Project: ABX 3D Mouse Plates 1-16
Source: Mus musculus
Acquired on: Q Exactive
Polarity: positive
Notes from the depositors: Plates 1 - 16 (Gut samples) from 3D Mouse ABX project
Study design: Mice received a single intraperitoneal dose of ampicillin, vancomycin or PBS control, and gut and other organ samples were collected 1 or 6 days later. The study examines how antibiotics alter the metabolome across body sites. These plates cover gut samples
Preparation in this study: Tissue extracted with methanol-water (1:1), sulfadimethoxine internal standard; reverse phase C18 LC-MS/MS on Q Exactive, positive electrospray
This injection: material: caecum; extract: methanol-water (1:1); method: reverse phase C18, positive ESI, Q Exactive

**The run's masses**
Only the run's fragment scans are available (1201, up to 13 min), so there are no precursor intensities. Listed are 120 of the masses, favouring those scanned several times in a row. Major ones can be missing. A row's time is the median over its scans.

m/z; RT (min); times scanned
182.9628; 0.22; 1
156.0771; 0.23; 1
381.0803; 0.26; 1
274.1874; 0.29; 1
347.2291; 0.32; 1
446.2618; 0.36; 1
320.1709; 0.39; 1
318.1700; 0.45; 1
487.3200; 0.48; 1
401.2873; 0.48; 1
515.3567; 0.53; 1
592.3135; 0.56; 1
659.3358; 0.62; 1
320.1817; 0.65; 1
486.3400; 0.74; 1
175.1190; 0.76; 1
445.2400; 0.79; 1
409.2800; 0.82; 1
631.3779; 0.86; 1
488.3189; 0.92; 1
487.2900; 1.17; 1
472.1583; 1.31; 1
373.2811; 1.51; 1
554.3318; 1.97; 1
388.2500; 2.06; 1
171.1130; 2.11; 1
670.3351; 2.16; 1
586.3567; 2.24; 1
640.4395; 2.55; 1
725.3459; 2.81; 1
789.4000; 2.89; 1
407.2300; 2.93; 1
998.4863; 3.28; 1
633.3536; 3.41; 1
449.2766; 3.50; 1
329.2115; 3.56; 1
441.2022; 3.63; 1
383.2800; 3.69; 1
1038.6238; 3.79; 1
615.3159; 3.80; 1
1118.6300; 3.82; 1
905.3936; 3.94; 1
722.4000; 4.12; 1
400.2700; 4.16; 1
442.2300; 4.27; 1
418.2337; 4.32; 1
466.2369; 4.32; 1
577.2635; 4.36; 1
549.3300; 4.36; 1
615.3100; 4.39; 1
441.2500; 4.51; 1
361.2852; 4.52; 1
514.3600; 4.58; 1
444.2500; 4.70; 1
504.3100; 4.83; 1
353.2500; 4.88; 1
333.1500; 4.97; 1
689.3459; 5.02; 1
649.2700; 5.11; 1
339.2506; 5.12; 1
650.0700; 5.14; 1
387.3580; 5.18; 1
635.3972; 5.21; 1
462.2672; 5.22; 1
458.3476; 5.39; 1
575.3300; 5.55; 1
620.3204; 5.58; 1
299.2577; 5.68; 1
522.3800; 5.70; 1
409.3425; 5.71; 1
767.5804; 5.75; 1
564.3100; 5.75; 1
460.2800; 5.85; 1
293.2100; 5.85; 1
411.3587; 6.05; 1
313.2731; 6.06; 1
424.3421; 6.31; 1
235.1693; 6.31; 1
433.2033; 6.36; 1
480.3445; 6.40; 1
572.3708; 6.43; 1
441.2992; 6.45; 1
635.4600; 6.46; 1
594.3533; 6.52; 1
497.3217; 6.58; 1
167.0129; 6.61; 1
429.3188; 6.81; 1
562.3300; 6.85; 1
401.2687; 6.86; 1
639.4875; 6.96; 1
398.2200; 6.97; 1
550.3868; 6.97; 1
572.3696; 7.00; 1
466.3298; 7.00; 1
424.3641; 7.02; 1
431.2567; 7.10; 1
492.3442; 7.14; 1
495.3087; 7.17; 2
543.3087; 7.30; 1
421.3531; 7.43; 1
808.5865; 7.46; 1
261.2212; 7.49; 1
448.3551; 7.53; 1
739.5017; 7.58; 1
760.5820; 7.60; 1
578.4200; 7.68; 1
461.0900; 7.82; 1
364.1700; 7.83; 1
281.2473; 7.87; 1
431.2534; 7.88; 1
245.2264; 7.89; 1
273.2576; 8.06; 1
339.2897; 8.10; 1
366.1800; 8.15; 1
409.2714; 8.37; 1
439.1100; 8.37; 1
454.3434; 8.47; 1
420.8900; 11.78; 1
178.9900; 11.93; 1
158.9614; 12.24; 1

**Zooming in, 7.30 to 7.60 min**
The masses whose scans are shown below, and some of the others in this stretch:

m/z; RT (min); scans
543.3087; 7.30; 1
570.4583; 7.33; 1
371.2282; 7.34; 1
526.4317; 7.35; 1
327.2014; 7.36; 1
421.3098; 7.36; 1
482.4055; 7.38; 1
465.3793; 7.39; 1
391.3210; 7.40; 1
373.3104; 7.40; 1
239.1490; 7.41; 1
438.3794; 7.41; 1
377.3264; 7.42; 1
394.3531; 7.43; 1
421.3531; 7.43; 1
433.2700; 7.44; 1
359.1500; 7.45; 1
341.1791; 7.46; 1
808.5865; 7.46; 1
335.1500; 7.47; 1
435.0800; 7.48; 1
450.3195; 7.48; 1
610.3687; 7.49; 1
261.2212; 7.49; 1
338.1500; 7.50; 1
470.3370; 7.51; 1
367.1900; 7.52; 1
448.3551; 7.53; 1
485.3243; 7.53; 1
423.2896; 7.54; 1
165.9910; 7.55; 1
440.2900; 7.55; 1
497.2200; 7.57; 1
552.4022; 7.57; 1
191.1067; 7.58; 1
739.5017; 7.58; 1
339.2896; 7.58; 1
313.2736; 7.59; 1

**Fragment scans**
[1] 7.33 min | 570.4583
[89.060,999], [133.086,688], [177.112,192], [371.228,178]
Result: Ion C29H64NO9+, likely [M+NH4]+ of C29H60O9; structure open. Confidence 0.96.
Candidates for C29H60O9 [M+NH4]+, with the chance of each: CCCCCCCCCCCC(C)OCCOCCOCCOCCOCCOCCOCCOCCO 0.26; CCCCCCCCCCCCCOCCOCCOCCOCCOCCOCCOCCOCCO 0.14; CCCCCCCCCCC(CC)OCCOCCOCCOCCOCCOCCOCCOCCO (in silico) 0.04; CCCCCCC(CCCCCC)OCCOCCOCCOCCOCCOCCOCCOCCO (in silico) 0.03; none of these 0.53
Annotated peaks: 371.228 C16H35O9+ loss of C13H29N; 177.112 C8H17O4+; 133.086 C6H13O3+; 89.060 C4H9O2+

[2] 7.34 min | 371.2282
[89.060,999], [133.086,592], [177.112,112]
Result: Tentatively Octaethylene glycol, OCCOCCOCCOCCOCCOCCOCCOCCO (C16H34O9, [M+H]+). Confidence 0.54.
Candidates for C16H34O9 [M+H]+, with the chance of each: Octaethylene glycol, OCCOCCOCCOCCOCCOCCOCCOCCO 0.54; none of these 0.46
Annotated peaks: 177.112 C8H17O4+ loss of C8H18O5; 133.086 C6H13O3+; 89.060 C4H9O2+

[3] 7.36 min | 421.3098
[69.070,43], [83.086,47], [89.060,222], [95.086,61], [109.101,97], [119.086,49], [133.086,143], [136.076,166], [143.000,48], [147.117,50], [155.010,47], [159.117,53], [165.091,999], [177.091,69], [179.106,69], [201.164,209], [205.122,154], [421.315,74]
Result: Tentative composition C29H41O2+. This scan alone may not settle the call. Confidence 0.74.
Candidates, with the chance of each: CC(C)=CCCC(C)=CC=CC(C)=CC=CC1(C)CCc2c(C)c(O)c(C)c(C)c2O1 as [M+H]+ 0.12; COc1cc(C)c(OC)c(CC=C(C)CC(O)C=C(C)CCC=C(C)C(O)CC=C(C)C)c1 as [M+H-2H2O]+ (in silico) 0.03; none of these 0.85
Annotated peaks: 421.315 C29H41O2+ precursor; 205.122 C13H17O2+; 201.164 C15H21+; 179.106 C11H15O2+; 177.091 C11H13O2+; 165.091 C10H13O2+; 159.117 C12H15+; 147.117 C11H15+; 119.086 C9H11+; 109.101 C8H13+; 95.086 C7H11+; 83.086 C6H11+; 69.070 C5H9+

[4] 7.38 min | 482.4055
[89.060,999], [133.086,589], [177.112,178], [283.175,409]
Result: Ion C25H56NO7+, likely [M+NH4]+ of C25H52O7; structure open. Confidence 0.89.
Candidates for C25H52O7 [M+NH4]+, with the chance of each: CCCCCCCCCCCCCOCCOCCOCCOCCOCCOCCO 0.27; CCCCCCCCCCCC(C)OCCOCCOCCOCCOCCOCCO (in silico) 0.08; none of these 0.65
Annotated peaks: 283.175 C12H27O7+ loss of C13H29N

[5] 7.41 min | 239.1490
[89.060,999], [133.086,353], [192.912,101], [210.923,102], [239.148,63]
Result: Likely pentaethylene glycol, OCCOCCOCCOCCOCCO (C10H22O6, [M+H]+). Confidence 0.87.
Candidates for C10H22O6 [M+H]+, with the chance of each: pentaethylene glycol, OCCOCCOCCOCCOCCO 0.87; none of these 0.13
Annotated peaks: 239.148 C10H23O6+ precursor; 133.086 C6H13O3+ (piece *CCOCCOCCO); 89.060 C4H9O2+ (piece *CCOCCO)

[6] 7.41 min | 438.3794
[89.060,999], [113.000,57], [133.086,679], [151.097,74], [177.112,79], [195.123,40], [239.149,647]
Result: Ion C23H52NO6+, likely [M+NH4]+ of C23H48O6; structure open. Confidence 0.89.
Candidates for C23H48O6 [M+NH4]+, with the chance of each: 2-[2-[2-[2-(2-tridecoxyethoxy)ethoxy]ethoxy]ethoxy]ethanol, CCCCCCCCCCCCCOCCOCCOCCOCCOCCO 0.20; CCCCCCCCCCCC(C)OCCOCCOCCOCCOCCO (in silico) 0.11; none of these 0.69
Annotated peaks: 239.149 C10H23O6+ loss of C13H29N; 195.123 C8H19O5+; 151.097 C6H15O4+

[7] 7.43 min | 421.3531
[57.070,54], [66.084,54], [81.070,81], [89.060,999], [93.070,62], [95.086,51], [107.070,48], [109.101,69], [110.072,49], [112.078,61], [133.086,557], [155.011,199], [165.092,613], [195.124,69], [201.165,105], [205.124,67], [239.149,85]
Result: Comes out with scan 6, and the two masses fit one molecule, C23H48O6, as [M+NH4]+ there and [M+H]+ here. The ion is then C23H49O6+.
Candidates for C23H48O6 [M+H]+, with the chance of each: 2-[2-[2-[2-(2-tridecoxyethoxy)ethoxy]ethoxy]ethoxy]ethanol, CCCCCCCCCCCCCOCCOCCOCCOCCOCCO 0.46; none of these 0.54
Annotated peaks: 239.149 C10H23O6+ loss of C13H26; 201.165 C15H21+; 195.124 C8H19O5+; 165.092 C10H13O2+; 109.101 C8H13+; 107.070 C4H11O3+; 95.086 C7H11+; 93.070 C7H9+; 81.070 C6H9+; 57.070 C4H9+

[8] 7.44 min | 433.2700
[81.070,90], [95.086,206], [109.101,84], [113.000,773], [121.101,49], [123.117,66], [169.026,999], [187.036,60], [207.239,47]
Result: Low-mass fragments fit 123.117 C9H15+, 109.101 C8H13+, 95.086 C7H11+, 81.070 C6H9+. Candidate ion formulas, none certain: C22H42O6P+ 0.09. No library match.

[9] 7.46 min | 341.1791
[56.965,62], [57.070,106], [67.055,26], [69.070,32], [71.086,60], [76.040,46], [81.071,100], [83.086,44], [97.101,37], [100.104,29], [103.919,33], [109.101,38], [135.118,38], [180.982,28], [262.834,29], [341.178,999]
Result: Low-mass fragments fit 135.118 C10H15+, 109.101 C8H13+, 97.101 C7H13+, 83.086 C6H11+, 76.040 C2H6NO2+, 71.086 C5H11+, 69.070 C5H9+, 67.055 C5H7+, 57.070 C4H9+. Formula: undetermined. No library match.

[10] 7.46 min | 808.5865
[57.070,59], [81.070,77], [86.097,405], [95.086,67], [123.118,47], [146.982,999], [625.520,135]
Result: Ion C44H84NNaO8P+, likely [M+Na]+ of C44H84NO8P; structure open. Confidence 0.83.
Annotated peaks: 146.982 C2H5NaO4P+; 123.118 C9H15+; 95.086 C7H11+; 86.097 C5H12N+; 81.070 C6H9+; 57.070 C4H9+

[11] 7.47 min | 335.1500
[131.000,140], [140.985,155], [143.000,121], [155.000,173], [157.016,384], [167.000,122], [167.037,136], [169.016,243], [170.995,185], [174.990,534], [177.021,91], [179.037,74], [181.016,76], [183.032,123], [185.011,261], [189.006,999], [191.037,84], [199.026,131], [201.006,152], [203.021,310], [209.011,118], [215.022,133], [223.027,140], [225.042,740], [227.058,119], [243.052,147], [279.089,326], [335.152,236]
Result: Probably not a sample metabolite as such: nickel adduct ion, NiC16H27N3O+. Confidence 0.84.

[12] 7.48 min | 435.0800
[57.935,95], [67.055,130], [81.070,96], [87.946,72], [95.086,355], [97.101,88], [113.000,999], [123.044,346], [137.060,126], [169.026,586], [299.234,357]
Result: Low-mass fragments fit 123.044 C7H7O2+, 97.101 C7H13+, 95.086 C7H11+, 81.070 C6H9+, 67.055 C5H7+. Formula: undetermined. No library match.

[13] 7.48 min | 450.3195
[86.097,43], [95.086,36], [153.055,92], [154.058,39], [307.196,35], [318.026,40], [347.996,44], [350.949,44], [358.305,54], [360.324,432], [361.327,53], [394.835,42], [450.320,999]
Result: Tentative composition C24H45NNaO5+. This scan alone may not settle the call. Confidence 0.72.
Annotated peaks: 450.320 C24H45NNaO5+ precursor; 360.324 C22H43NNaO+ loss of C2H2O4; 153.055 C8H9O3+; 95.086 C7H11+; 86.097 C5H12N+

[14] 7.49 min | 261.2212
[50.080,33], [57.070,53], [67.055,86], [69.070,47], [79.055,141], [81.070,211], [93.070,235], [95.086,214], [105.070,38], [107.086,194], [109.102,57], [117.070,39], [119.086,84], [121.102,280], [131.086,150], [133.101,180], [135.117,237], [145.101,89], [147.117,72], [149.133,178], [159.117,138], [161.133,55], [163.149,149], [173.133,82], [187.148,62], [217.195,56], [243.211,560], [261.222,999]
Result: Tentatively the lipid FA 18:3 (C18H30O2, [M+H-H2O]+). Confidence 0.53.
Annotated peaks: 261.222 C18H29O+ precursor; 243.211 C18H27+ loss of H2O; 217.195 C16H25+ loss of C2H4O; 187.148 C14H19+ loss of C4H10O; 173.133 C13H17+ loss of C5H12O; 163.149 C12H19+ loss of C6H10O; 161.133 C12H17+ loss of C6H12O; 159.117 C12H15+ loss of C6H14O; 149.133 C11H17+ loss of C7H12O; 147.117 C11H15+ loss of C7H14O; 145.101 C11H13+ loss of C7H16O; 135.117 C10H15+ loss of C8H14O; 133.101 C10H13+ loss of C8H16O; 131.086 C10H11+ loss of C8H18O; 121.102 C9H13+ loss of C9H16O; 119.086 C9H11+ loss of C9H18O; 117.070 C9H9+ loss of C9H20O; 109.102 C8H13+ loss of C10H16O; 107.086 C8H11+ loss of C10H18O; 105.070 C8H9+ loss of C10H20O; 95.086 C7H11+ loss of C11H18O; 93.070 C7H9+ loss of C11H20O; 81.070 C6H9+ loss of C12H20O; 79.055 C6H7+ loss of C12H22O; 69.070 C5H9+ loss of C13H20O; 67.055 C5H7+ loss of C13H22O; 57.070 C4H9+

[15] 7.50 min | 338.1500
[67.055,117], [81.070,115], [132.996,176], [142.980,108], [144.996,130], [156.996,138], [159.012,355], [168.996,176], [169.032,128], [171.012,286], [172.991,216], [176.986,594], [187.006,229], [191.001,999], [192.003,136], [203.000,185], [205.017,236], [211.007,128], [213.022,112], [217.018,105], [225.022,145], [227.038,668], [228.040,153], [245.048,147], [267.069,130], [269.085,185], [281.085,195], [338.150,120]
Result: Low-mass fragments fit 81.070 C6H9+, 67.055 C5H7+. Formula: undetermined. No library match.

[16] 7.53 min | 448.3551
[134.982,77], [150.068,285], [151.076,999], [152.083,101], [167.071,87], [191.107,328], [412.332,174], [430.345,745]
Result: Losses from the precursor: H2O to 430.345. Candidate ion formulas, none certain: C26H46N3O3+ 0.54. Top candidate: [M+H]+ of C26H45N3O3. Assuming C26H46N3O3+: assigned ions: 430.345 C26H44N3O2+, 412.332 C26H42N3O+, 191.107 C12H15O2+, 167.071 C9H11O3+, 152.083 C7H10N3O+, 151.076 C9H11O2+. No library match.

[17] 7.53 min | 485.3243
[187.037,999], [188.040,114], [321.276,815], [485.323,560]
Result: Tentative composition C28H46NaO5+. Confidence 0.63.
Annotated peaks: 485.323 C28H46NaO5+ precursor; 321.276 C19H38NaO2+ loss of C9H8O3; 187.037 C9H8NaO3+

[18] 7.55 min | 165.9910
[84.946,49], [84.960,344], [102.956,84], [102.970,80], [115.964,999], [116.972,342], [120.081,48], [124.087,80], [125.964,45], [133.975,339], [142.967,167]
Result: Likely inorganic or metal-containing ion. Confidence 0.80.

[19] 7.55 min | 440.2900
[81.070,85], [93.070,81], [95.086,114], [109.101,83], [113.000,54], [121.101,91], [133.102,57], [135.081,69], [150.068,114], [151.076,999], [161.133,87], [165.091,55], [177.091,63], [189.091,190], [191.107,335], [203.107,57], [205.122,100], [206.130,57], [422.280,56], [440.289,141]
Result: Candidate ion formulas, none certain: C26H38N3O3+ 0.51. Top candidate: [M+H]+ of C26H37N3O3. Assuming C26H38N3O3+: fragment formulas: 422.280 C26H36N3O2+, 205.122 C13H17O2+, 203.107 C13H15O2+, 191.107 C12H15O2+, 189.091 C12H13O2+, 177.091 C11H13O2+, 165.091 C10H13O2+, 161.133 C12H17+, 151.076 C9H11O2+, 135.081 C9H11O+, 133.102 C10H13+, 121.101 C9H13+, 109.101 C8H13+, 95.086 C7H11+, 93.070 C7H9+, 81.070 C6H9+. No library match.

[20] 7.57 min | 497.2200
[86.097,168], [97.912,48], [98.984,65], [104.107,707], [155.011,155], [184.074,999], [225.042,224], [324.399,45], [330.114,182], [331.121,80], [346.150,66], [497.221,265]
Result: Low-mass fragments fit 104.107 C5H14NO+, 86.097 C5H12N+. Commonly read as 104.107 (choline), though other structures fit. Formula: undetermined. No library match.

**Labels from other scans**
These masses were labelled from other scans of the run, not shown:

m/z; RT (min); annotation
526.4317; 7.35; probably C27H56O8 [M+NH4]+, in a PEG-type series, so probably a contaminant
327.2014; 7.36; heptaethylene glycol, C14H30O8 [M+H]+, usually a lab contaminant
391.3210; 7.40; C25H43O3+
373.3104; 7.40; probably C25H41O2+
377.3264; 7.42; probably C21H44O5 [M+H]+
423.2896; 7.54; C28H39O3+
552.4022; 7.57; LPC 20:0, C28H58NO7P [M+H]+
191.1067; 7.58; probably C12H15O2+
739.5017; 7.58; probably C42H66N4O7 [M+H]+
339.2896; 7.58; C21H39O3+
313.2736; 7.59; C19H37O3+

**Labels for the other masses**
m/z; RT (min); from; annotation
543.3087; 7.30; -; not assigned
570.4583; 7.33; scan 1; probably C29H60O9 [M+NH4]+, in a PEG-type series, so probably a contaminant
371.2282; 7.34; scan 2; tentatively Octaethylene glycol, C16H34O9 [M+H]+, usually a lab contaminant
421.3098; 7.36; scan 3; tentatively C29H41O2+
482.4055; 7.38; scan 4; probably C25H52O7 [M+NH4]+, in a PEG-type series, so probably a contaminant
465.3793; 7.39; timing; probably [M+H]+ of the molecule that gives 482.4055 (C25H52O7), in a PEG-type series, so probably a contaminant
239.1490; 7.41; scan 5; likely pentaethylene glycol, C10H22O6 [M+H]+, usually a lab contaminant
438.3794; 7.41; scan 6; probably C23H48O6 [M+NH4]+, in a PEG-type series, so probably a contaminant
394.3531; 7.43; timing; probably [M+NH4]+ of the molecule that gives 377.3264 (C21H44O5)
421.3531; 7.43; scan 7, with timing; probably [M+H]+ of the molecule that gives 438.3794 (C23H48O6), in a PEG-type series, so probably a contaminant
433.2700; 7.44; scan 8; not assigned
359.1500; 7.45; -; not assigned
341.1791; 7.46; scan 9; not assigned
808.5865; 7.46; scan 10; probably C44H84NO8P [M+Na]+
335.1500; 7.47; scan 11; probably a nickel adduct ion
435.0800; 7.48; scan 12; not assigned
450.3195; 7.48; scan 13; tentatively C24H45NNaO5+
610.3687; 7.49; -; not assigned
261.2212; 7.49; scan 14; tentatively FA 18:3, C18H30O2 [M+H-H2O]+
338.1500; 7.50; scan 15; not assigned
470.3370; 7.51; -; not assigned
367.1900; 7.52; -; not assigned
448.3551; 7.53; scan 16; not assigned
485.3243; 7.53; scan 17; tentatively C28H46NaO5+
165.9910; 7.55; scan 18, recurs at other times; probably an inorganic or metal-containing ion (perhaps background, or a peak's tail)
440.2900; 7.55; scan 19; not assigned
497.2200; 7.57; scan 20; not assigned

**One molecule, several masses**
- At 7.38 min, 2 masses probably come from one molecule, C25H52O7, in a PEG-type series, so probably a contaminant: 482.4055 [M+NH4]+ and 465.3793 [M+H]+.
- At 7.41 min, 2 masses probably come from one molecule, C23H48O6, in a PEG-type series, so probably a contaminant: 438.3794 [M+NH4]+ and 421.3531 [M+H]+.
- At 7.42 min, 2 masses probably come from one molecule, C21H44O5: 377.3264 [M+H]+ and 394.3531 [M+NH4]+.